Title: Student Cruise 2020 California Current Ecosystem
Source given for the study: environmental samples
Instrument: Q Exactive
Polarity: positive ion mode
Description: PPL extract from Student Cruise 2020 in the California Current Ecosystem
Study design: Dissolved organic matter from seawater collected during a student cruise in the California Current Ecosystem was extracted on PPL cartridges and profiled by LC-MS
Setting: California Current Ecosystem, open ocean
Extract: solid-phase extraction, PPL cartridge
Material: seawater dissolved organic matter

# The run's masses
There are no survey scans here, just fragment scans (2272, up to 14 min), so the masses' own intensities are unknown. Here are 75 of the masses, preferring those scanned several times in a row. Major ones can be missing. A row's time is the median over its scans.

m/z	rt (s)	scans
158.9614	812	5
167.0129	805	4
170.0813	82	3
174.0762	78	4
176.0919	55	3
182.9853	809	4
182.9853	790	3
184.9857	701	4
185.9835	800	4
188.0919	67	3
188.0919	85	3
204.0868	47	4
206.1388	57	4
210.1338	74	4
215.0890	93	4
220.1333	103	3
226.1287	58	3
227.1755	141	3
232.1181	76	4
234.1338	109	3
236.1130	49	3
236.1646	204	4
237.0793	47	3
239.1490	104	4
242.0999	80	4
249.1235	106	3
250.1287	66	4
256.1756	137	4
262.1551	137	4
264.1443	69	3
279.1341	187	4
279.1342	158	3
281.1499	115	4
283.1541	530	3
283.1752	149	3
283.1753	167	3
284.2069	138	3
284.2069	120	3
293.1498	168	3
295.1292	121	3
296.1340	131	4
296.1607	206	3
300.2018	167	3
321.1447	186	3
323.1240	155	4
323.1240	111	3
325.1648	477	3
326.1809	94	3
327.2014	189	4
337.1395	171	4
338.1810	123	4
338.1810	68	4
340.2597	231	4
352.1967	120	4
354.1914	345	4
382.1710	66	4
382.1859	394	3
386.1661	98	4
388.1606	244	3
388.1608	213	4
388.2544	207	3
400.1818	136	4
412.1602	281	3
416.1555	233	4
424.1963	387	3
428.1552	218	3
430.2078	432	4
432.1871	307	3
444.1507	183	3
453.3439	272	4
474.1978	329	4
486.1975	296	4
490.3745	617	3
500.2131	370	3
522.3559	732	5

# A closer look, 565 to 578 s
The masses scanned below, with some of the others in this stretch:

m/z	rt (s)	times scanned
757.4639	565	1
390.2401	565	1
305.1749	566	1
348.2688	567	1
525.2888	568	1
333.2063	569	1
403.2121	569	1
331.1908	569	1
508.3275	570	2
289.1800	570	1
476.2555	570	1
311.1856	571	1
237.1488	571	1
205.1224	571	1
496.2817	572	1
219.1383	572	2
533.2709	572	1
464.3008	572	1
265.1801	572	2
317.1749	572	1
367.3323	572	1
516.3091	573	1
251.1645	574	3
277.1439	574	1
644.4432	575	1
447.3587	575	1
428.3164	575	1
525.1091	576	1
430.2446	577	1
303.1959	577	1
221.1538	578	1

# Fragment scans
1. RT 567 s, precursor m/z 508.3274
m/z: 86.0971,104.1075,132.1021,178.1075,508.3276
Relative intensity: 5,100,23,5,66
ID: Likely CCC=CCC=CCC=CCC=CCC=CCC(=O)OCC(O)COC(OCC[N+](C)(C)C)C(=O)[O-] or a close isomer (C28H45NO7, [M+H]+). (p = 0.71).
Annotated peaks: m/z 508.3276 C28H46NO7+ (precursor) | m/z 178.1075 C7H16NO4+ | m/z 132.1021 C6H14NO2+ | m/z 104.1075 C5H14NO+ | m/z 86.0971 C5H12N+

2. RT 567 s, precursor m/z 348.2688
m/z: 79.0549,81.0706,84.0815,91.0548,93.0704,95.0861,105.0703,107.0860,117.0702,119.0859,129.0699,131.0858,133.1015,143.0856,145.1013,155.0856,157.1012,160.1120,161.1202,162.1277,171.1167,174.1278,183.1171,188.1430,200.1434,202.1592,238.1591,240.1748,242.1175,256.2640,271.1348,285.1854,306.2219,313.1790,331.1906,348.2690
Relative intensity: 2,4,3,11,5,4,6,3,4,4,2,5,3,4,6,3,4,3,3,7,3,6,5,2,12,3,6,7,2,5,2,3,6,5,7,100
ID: Best ion formula, uncertain: C25H34N+. (p = 0.65).
Annotated peaks: m/z 348.2690 C25H34N+ (precursor) | m/z 240.1748 C17H22N+ | m/z 238.1591 C17H20N+ | m/z 202.1592 C14H20N+ | m/z 200.1434 C14H18N+ | m/z 183.1171 C14H15+ | m/z 174.1278 C12H16N+ | m/z 171.1167 C13H15+ | m/z 162.1277 C11H16N+ | m/z 161.1202 C11H15N+• | m/z 160.1120 C11H14N+ | m/z 157.1012 C12H13+ | m/z 155.0856 C12H11+ | m/z 145.1013 C11H13+ | m/z 143.0856 C11H11+ | m/z 133.1015 C10H13+ | m/z 131.0858 C10H11+ | m/z 129.0699 C10H9+ | m/z 119.0859 C9H11+ | m/z 117.0702 C9H9+ | m/z 107.0860 C8H11+ | m/z 105.0703 C8H9+ | m/z 95.0861 C7H11+ | m/z 93.0704 C7H9+ | m/z 91.0548 C7H7+ | m/z 84.0815 C5H10N+ | m/z 81.0706 C6H9+ | m/z 79.0549 C6H7+

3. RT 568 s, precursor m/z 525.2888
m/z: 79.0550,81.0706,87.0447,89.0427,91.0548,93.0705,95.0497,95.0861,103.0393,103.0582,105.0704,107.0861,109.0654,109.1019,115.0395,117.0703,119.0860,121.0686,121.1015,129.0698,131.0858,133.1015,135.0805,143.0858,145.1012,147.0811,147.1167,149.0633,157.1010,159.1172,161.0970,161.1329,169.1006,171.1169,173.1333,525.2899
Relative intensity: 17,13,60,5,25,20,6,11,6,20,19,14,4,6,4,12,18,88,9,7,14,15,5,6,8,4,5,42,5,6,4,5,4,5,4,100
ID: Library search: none. Formula candidates: C28H45O7S+, score 0.85. If right, neutral C28H44O7S, [M+H]+. Assuming C28H45O7S+: assigned ions: 173.1333 C13H17+, 171.1169 C13H15+, 161.1329 C12H17+, 161.0970 C11H13O+, 159.1172 C12H15+, 157.1010 C12H13+, 149.0633 C6H13O2S+, 147.1167 C11H15+, 147.0811 C10H11O+, 145.1012 C11H13+, 143.0858 C11H11+, 135.0805 C9H11O+, 133.1015 C10H13+, 131.0858 C10H11+, 129.0698 C10H9+, 121.1015 C9H13+, 121.0686 C5H13OS+, 119.0860 C9H11+, 117.0703 C9H9+, 115.0395 C5H7O3+, 109.1019 C8H13+, 109.0654 C7H9O+, 107.0861 C8H11+, 105.0704 C8H9+, 103.0582 C5H11S+, 103.0393 C4H7O3+, 95.0861 C7H11+, 95.0497 C6H7O+, 93.0705 C7H9+, 91.0548 C7H7+, 89.0427 C4H9S+, 87.0447 C4H7O2+, 81.0706 C6H9+, 79.0550 C6H7+.

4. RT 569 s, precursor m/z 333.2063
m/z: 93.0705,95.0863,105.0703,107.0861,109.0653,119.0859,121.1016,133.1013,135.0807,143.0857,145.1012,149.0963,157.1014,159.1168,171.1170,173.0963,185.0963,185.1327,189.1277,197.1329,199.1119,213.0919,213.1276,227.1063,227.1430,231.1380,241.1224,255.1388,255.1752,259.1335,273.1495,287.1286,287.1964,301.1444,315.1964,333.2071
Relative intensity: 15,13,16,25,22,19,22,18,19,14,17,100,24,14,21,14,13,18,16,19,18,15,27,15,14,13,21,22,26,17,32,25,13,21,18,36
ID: Ion formula C20H29O4+; adduct and structure open. (p = 1.00).
Annotated peaks: m/z 333.2071 C20H29O4+ (precursor) | m/z 315.1964 C20H27O3+ (loss of H2O) | m/z 273.1495 C17H21O3+ (loss of C3H8O) | m/z 259.1335 C16H19O3+ (loss of C4H10O) | m/z 255.1752 C18H23O+ (loss of C2H6O3) | m/z 255.1388 C17H19O2+ | m/z 213.1276 C15H17O+ | m/z 199.1119 C14H15O+ | m/z 197.1329 C15H17+ | m/z 189.1277 C13H17O+ | m/z 185.1327 C14H17+ | m/z 185.0963 C13H13O+ | m/z 173.0963 C12H13O+ | m/z 171.1170 C13H15+ | m/z 159.1168 C12H15+ | m/z 157.1014 C12H13+ | m/z 149.0963 C10H13O+ | m/z 145.1012 C11H13+ | m/z 143.0857 C11H11+ | m/z 135.0807 C9H11O+ | m/z 133.1013 C10H13+ | m/z 121.1016 C9H13+ | m/z 119.0859 C9H11+ | m/z 109.0653 C7H9O+ | m/z 107.0861 C8H11+ | m/z 105.0703 C8H9+ | m/z 95.0863 C7H11+ | m/z 93.0705 C7H9+

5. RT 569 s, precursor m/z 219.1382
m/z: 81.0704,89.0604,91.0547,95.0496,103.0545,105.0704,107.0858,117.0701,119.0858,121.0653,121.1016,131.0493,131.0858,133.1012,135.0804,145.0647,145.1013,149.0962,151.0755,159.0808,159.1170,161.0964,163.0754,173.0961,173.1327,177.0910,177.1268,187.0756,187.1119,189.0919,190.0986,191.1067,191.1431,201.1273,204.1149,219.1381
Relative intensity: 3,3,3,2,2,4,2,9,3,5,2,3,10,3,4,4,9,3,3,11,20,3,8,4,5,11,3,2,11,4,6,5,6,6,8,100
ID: Ion formula C14H19O2+; adduct and structure open. (p = 1.00).
Annotated peaks: m/z 219.1381 C14H19O2+ (precursor) | m/z 204.1149 C13H16O2+• | m/z 201.1273 C14H17O+ (loss of H2O) | m/z 191.1431 C13H19O+ (loss of CO) | m/z 191.1067 C12H15O2+ (loss of C2H4) | m/z 189.0919 C12H13O2+ (loss of C2H6) | m/z 187.1119 C13H15O+ (loss of CH4O) | m/z 177.0910 C11H13O2+ (loss of C3H6) | m/z 173.1327 C13H17+ (loss of CH2O2) | m/z 173.0961 C12H13O+ (loss of C2H6O) | m/z 163.0754 C10H11O2+ (loss of C4H8) | m/z 161.0964 C11H13O+ (loss of C3H6O) | m/z 159.1170 C12H15+ (loss of C2H4O2) | m/z 159.0808 C11H11O+ (loss of C3H8O) | m/z 151.0755 C9H11O2+ (loss of C5H8) | m/z 149.0962 C10H13O+ (loss of C4H6O) | m/z 145.1013 C11H13+ (loss of C3H6O2) | m/z 145.0647 C10H9O+ (loss of C4H10O) | m/z 135.0804 C9H11O+ (loss of C5H8O) | m/z 133.1012 C10H13+ (loss of C4H6O2) | m/z 131.0858 C10H11+ (loss of C4H8O2) | m/z 131.0493 C9H7O+ (loss of C5H12O) | m/z 121.1016 C9H13+ (loss of C5H6O2) | m/z 121.0653 C8H9O+ (loss of C6H10O) | m/z 119.0858 C9H11+ | m/z 117.0701 C9H9+ | m/z 107.0858 C8H11+ | m/z 105.0704 C8H9+ | m/z 103.0545 C8H7+ | m/z 95.0496 C6H7O+ | m/z 91.0547 C7H7+ | m/z 81.0704 C6H9+

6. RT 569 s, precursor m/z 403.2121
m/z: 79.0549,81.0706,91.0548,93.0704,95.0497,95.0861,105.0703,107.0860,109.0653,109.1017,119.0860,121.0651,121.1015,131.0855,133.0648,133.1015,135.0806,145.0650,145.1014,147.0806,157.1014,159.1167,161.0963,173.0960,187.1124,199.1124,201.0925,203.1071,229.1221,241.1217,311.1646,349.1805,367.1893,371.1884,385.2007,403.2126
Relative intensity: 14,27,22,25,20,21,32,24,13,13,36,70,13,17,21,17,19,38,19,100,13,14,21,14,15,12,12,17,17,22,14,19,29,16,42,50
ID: Likely formula C23H30O6 ([M+H]+, ion C23H31O6+). (p = 0.83).
Annotated peaks: m/z 403.2126 C23H31O6+ (precursor) | m/z 349.1805 C23H25O3+ (loss of 3 H2O) | m/z 311.1646 C20H23O3+ (loss of C3H8O3) | m/z 203.1071 C13H15O2+ | m/z 201.0925 C13H13O2+ | m/z 199.1124 C14H15O+ | m/z 187.1124 C13H15O+ | m/z 173.0960 C12H13O+ | m/z 161.0963 C11H13O+ | m/z 159.1167 C12H15+ | m/z 157.1014 C12H13+ | m/z 147.0806 C10H11O+ | m/z 145.1014 C11H13+ | m/z 145.0650 C10H9O+ | m/z 135.0806 C9H11O+ | m/z 133.1015 C10H13+ | m/z 133.0648 C9H9O+ | m/z 131.0855 C10H11+ | m/z 121.1015 C9H13+ | m/z 121.0651 C8H9O+ | m/z 119.0860 C9H11+ | m/z 109.1017 C8H13+ | m/z 109.0653 C7H9O+ | m/z 107.0860 C8H11+ | m/z 105.0703 C8H9+ | m/z 95.0861 C7H11+ | m/z 95.0497 C6H7O+ | m/z 93.0704 C7H9+ | m/z 91.0548 C7H7+ | m/z 81.0706 C6H9+ | m/z 79.0549 C6H7+

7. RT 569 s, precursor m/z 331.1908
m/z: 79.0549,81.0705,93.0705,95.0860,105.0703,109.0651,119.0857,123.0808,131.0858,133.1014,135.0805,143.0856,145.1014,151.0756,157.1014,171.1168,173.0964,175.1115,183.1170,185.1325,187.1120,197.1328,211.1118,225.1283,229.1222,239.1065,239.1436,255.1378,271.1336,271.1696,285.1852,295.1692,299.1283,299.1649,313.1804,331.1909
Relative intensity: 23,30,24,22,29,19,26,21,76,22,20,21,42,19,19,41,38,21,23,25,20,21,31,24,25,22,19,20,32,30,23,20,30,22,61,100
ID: Ion formula C20H27O4+; adduct and structure open. (p = 1.00).
Annotated peaks: m/z 331.1909 C20H27O4+ (precursor) | m/z 313.1804 C20H25O3+ (loss of H2O) | m/z 299.1649 C19H23O3+ (loss of CH4O) | m/z 285.1852 C19H25O2+ (loss of CH2O2) | m/z 271.1696 C18H23O2+ (loss of C2H4O2) | m/z 271.1336 C17H19O3+ (loss of C3H8O) | m/z 239.1436 C17H19O+ (loss of C3H8O3) | m/z 225.1283 C16H17O+ | m/z 211.1118 C15H15O+ | m/z 197.1328 C15H17+ | m/z 187.1120 C13H15O+ | m/z 185.1325 C14H17+ | m/z 183.1170 C14H15+ | m/z 175.1115 C12H15O+ | m/z 173.0964 C12H13O+ | m/z 171.1168 C13H15+ | m/z 157.1014 C12H13+ | m/z 151.0756 C9H11O2+ | m/z 145.1014 C11H13+ | m/z 143.0856 C11H11+ | m/z 135.0805 C9H11O+ | m/z 133.1014 C10H13+ | m/z 131.0858 C10H11+ | m/z 123.0808 C8H11O+ | m/z 119.0857 C9H11+ | m/z 109.0651 C7H9O+ | m/z 105.0703 C8H9+ | m/z 95.0860 C7H11+ | m/z 93.0705 C7H9+ | m/z 81.0705 C6H9+ | m/z 79.0549 C6H7+

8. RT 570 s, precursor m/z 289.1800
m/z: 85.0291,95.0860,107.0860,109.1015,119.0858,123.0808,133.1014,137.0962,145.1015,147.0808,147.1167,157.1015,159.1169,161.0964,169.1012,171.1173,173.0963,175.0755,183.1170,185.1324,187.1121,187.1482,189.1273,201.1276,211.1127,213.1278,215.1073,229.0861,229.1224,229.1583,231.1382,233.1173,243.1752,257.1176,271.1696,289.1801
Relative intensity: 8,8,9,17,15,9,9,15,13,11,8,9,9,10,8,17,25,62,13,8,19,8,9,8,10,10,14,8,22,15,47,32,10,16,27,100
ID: Ion formula C18H25O3+; adduct and structure open. (p = 1.00). Class: Prenol lipids.
Annotated peaks: m/z 289.1801 C18H25O3+ (precursor) | m/z 271.1696 C18H23O2+ (loss of H2O) | m/z 243.1752 C17H23O+ (loss of CH2O2) | m/z 233.1173 C14H17O3+ (loss of C4H8) | m/z 231.1382 C15H19O2+ (loss of C3H6O) | m/z 229.1224 C15H17O2+ (loss of C3H8O) | m/z 215.1073 C14H15O2+ (loss of C4H10O) | m/z 213.1278 C15H17O+ (loss of C3H8O2) | m/z 211.1127 C15H15O+ | m/z 201.1276 C14H17O+ (loss of C4H8O2) | m/z 189.1273 C13H17O+ | m/z 187.1482 C14H19+ | m/z 187.1121 C13H15O+ | m/z 185.1324 C14H17+ | m/z 183.1170 C14H15+ | m/z 175.0755 C11H11O2+ | m/z 173.0963 C12H13O+ | m/z 171.1173 C13H15+ | m/z 169.1012 C13H13+ | m/z 161.0964 C11H13O+ | m/z 159.1169 C12H15+ | m/z 157.1015 C12H13+ | m/z 147.1167 C11H15+ | m/z 147.0808 C10H11O+ | m/z 145.1015 C11H13+ | m/z 137.0962 C9H13O+ | m/z 133.1014 C10H13+ | m/z 123.0808 C8H11O+ | m/z 119.0858 C9H11+ | m/z 109.1015 C8H13+ | m/z 107.0860 C8H11+ | m/z 95.0860 C7H11+ | m/z 85.0291 C4H5O2+
Ranked candidates for C18H24O3 [M+H]+: CC(=O)C=CC=C(C)C=CC1=C(C)C(=O)C(O)CC1(C)C 0.12 | something else 0.88

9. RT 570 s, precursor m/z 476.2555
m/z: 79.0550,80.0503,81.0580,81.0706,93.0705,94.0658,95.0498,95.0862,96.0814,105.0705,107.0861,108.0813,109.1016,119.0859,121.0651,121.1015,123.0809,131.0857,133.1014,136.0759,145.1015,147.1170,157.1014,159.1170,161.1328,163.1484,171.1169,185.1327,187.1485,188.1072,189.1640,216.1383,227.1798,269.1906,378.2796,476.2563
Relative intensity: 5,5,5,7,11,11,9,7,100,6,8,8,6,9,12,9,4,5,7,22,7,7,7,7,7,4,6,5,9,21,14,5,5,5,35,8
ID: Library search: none. Formula candidates: C26H39NO5P+, score 0.12. Neutral losses: H3PO4 to 378.2796. Fragments with one fitting formula: 161.1328 C12H17+, 157.1014 C12H13+, 147.1170 C11H15+, 145.1015 C11H13+, 136.0759 C8H10NO+, 133.1014 C10H13+, 121.1015 C9H13+, 121.0651 C8H9O+, 119.0859 C9H11+, 109.1016 C8H13+, 108.0813 C7H10N+, 107.0861 C8H11+, 105.0705 C8H9+, 96.0814 C6H10N+, 95.0862 C7H11+, 95.0498 C6H7O+, 94.0658 C6H8N+, 93.0705 C7H9+, 81.0706 C6H9+, 79.0550 C6H7+. Often a marker: 136.0759 (tyrosine immonium); isomers are possible.

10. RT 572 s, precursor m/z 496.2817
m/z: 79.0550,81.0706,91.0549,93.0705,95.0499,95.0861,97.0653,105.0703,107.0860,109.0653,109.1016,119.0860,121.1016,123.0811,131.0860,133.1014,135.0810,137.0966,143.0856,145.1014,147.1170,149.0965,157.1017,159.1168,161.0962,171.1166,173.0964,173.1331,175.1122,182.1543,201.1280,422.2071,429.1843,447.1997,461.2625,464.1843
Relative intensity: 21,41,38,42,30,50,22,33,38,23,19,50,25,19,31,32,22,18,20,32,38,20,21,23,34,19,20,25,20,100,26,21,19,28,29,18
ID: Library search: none. Formula: undetermined. Fragments with one fitting formula: 173.1331 C13H17+, 173.0964 C12H13O+, 157.1017 C12H13+, 149.0965 C10H13O+, 147.1170 C11H15+, 145.1014 C11H13+, 137.0966 C9H13O+, 135.0810 C9H11O+, 133.1014 C10H13+, 131.0860 C10H11+, 123.0811 C8H11O+, 121.1016 C9H13+, 119.0860 C9H11+, 109.1016 C8H13+, 109.0653 C7H9O+, 107.0860 C8H11+, 105.0703 C8H9+, 97.0653 C6H9O+, 95.0861 C7H11+, 95.0499 C6H7O+, 93.0705 C7H9+, 91.0549 C7H7+, 81.0706 C6H9+, 79.0550 C6H7+. Often a marker: 91.0549 (benzyl or tropylium); isomers are possible.

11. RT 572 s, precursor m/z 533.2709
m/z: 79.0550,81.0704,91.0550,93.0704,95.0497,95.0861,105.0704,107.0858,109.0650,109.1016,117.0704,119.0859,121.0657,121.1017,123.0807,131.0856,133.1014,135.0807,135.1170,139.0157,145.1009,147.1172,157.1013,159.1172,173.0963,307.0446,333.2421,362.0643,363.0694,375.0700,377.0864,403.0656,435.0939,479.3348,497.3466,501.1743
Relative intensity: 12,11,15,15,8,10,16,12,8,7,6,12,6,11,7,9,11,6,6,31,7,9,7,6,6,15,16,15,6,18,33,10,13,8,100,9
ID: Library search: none. Formula: undetermined. Fragments with one fitting formula: 159.1172 C12H15+, 157.1013 C12H13+, 147.1172 C11H15+, 135.1170 C10H15+, 135.0807 C9H11O+, 133.1014 C10H13+, 123.0807 C8H11O+, 121.1017 C9H13+, 121.0657 C8H9O+, 119.0859 C9H11+, 117.0704 C9H9+, 109.1016 C8H13+, 109.0650 C7H9O+, 107.0858 C8H11+, 105.0704 C8H9+, 95.0861 C7H11+, 95.0497 C6H7O+, 93.0704 C7H9+, 91.0550 C7H7+, 81.0704 C6H9+, 79.0550 C6H7+.

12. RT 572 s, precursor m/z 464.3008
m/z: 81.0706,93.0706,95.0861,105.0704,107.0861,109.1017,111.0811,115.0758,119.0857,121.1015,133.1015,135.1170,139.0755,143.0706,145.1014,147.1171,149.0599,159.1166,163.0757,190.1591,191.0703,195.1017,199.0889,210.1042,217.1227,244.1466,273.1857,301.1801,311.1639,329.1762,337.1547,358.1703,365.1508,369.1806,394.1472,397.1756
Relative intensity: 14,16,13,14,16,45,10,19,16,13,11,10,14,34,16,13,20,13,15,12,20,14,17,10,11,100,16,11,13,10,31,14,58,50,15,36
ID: Ion formula C26H42NO6+; adduct and structure open. (p = 0.99).
Annotated peaks: m/z 273.1857 C18H25O2+ | m/z 244.1466 C16H20O2+• | m/z 217.1227 C14H17O2+ | m/z 195.1017 C11H15O3+ | m/z 191.0703 C11H11O3+ | m/z 190.1591 C13H20N+ | m/z 163.0757 C10H11O2+ | m/z 159.1166 C12H15+ | m/z 149.0599 C9H9O2+ | m/z 147.1171 C11H15+ | m/z 145.1014 C11H13+ | m/z 143.0706 C7H11O3+ | m/z 139.0755 C8H11O2+ | m/z 135.1170 C10H15+ | m/z 133.1015 C10H13+ | m/z 121.1015 C9H13+ | m/z 119.0857 C9H11+ | m/z 115.0758 C6H11O2+ | m/z 111.0811 C7H11O+ | m/z 109.1017 C8H13+ | m/z 107.0861 C8H11+ | m/z 105.0704 C8H9+ | m/z 95.0861 C7H11+ | m/z 93.0706 C7H9+ | m/z 81.0706 C6H9+

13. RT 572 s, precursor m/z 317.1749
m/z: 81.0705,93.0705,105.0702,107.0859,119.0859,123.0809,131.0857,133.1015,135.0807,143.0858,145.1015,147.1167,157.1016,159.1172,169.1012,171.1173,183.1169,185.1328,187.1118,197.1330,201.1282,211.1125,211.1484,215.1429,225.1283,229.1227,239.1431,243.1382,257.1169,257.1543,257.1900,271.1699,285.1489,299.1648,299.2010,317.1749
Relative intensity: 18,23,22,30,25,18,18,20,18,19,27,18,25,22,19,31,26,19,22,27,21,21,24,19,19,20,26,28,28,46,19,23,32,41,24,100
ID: Ion formula C19H25O4+; adduct and structure open. (p = 0.99).
Annotated peaks: m/z 317.1749 C19H25O4+ (precursor) | m/z 299.1648 C19H23O3+ (loss of H2O) | m/z 285.1489 C18H21O3+ (loss of CH4O) | m/z 271.1699 C18H23O2+ (loss of CH2O2) | m/z 257.1543 C17H21O2+ (loss of C2H4O2) | m/z 243.1382 C16H19O2+ (loss of C3H6O2) | m/z 239.1431 C17H19O+ (loss of C2H6O3) | m/z 229.1227 C15H17O2+ (loss of C4H8O2) | m/z 225.1283 C16H17O+ (loss of C3H8O3) | m/z 211.1484 C16H19+ | m/z 211.1125 C15H15O+ | m/z 201.1282 C14H17O+ | m/z 197.1330 C15H17+ | m/z 187.1118 C13H15O+ | m/z 185.1328 C14H17+ | m/z 183.1169 C14H15+ | m/z 171.1173 C13H15+ | m/z 169.1012 C13H13+ | m/z 159.1172 C12H15+ | m/z 157.1016 C12H13+ | m/z 147.1167 C11H15+ | m/z 145.1015 C11H13+ | m/z 143.0858 C11H11+ | m/z 135.0807 C9H11O+ | m/z 133.1015 C10H13+ | m/z 131.0857 C10H11+ | m/z 123.0809 C8H11O+ | m/z 119.0859 C9H11+ | m/z 107.0859 C8H11+ | m/z 105.0702 C8H9+ | m/z 93.0705 C7H9+ | m/z 81.0705 C6H9+

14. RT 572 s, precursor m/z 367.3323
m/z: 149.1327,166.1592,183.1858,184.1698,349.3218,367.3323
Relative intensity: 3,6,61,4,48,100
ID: Ion formula C22H43N2O2+; adduct and structure open. (p = 0.98). Class: Lactams.
Annotated peaks: m/z 367.3323 C22H43N2O2+ (precursor) | m/z 349.3218 C22H41N2O+ (loss of H2O) | m/z 184.1698 C11H22NO+ | m/z 183.1858 C11H23N2+ | m/z 166.1592 C11H20N+ | m/z 149.1327 C11H17+

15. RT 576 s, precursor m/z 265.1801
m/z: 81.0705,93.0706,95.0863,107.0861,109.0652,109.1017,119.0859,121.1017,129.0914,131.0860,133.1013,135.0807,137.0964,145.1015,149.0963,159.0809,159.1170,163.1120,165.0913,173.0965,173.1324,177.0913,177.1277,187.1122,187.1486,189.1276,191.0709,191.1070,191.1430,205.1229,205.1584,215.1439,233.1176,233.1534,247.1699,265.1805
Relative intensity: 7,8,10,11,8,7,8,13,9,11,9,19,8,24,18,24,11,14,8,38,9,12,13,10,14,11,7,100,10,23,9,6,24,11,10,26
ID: Ion formula C16H25O3+; adduct and structure open. (p = 0.99).
Annotated peaks: m/z 265.1805 C16H25O3+ (precursor) | m/z 247.1699 C16H23O2+ (loss of H2O) | m/z 215.1439 C15H19O+ | m/z 205.1229 C13H17O2+ (loss of C3H8O) | m/z 191.1430 C13H19O+ (loss of C3H6O2) | m/z 191.1070 C12H15O2+ (loss of C4H10O) | m/z 189.1276 C13H17O+ (loss of C3H8O2) | m/z 187.1486 C14H19+ (loss of C2H6O3) | m/z 187.1122 C13H15O+ | m/z 177.1277 C12H17O+ (loss of C4H8O2) | m/z 177.0913 C11H13O2+ (loss of C5H12O) | m/z 173.1324 C13H17+ (loss of C3H8O3) | m/z 165.0913 C10H13O2+ | m/z 163.1120 C11H15O+ | m/z 159.1170 C12H15+ | m/z 149.0963 C10H13O+ | m/z 145.1015 C11H13+ | m/z 137.0964 C9H13O+ | m/z 135.0807 C9H11O+ | m/z 133.1013 C10H13+ | m/z 131.0860 C10H11+ | m/z 129.0914 C7H13O2+ | m/z 121.1017 C9H13+ | m/z 119.0859 C9H11+ | m/z 109.1017 C8H13+ | m/z 109.0652 C7H9O+ | m/z 107.0861 C8H11+ | m/z 95.0863 C7H11+ | m/z 93.0706 C7H9+ | m/z 81.0705 C6H9+

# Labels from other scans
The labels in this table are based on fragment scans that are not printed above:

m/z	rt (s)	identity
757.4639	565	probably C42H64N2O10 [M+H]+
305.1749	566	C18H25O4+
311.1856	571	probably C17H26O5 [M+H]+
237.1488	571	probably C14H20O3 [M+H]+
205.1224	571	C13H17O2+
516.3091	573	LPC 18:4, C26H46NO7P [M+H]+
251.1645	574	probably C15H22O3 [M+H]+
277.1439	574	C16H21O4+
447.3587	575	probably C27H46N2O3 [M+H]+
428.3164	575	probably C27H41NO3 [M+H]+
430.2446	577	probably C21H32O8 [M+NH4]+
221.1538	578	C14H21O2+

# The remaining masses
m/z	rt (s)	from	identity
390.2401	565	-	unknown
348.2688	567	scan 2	tentatively C25H34N+
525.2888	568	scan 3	unknown
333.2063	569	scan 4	C20H29O4+
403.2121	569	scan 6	probably C23H30O6 [M+H]+
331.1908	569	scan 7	C20H27O4+
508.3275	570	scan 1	likely CCC=CCC=CCC=CCC=CCC=CCC(=O)OCC(O)COC(OCC[N+](C)(C)C)C(=O)[O-] or an isomer, C28H45NO7 [M+H]+
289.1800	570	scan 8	C18H25O3+
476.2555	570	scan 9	unknown
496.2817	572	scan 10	unknown
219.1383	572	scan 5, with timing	probably [M+H-H2O]+ of the molecule that gives 237.1488 (C14H20O3)
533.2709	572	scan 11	unknown
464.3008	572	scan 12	C26H42NO6+
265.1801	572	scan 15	C16H25O3+
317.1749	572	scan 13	C19H25O4+
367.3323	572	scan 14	C22H43N2O2+
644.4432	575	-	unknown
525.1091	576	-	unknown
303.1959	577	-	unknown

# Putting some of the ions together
- At 571 s, 2 masses probably come from one molecule, C14H20O3: 237.1488 [M+H]+ and 219.1383 [M+H-H2O]+.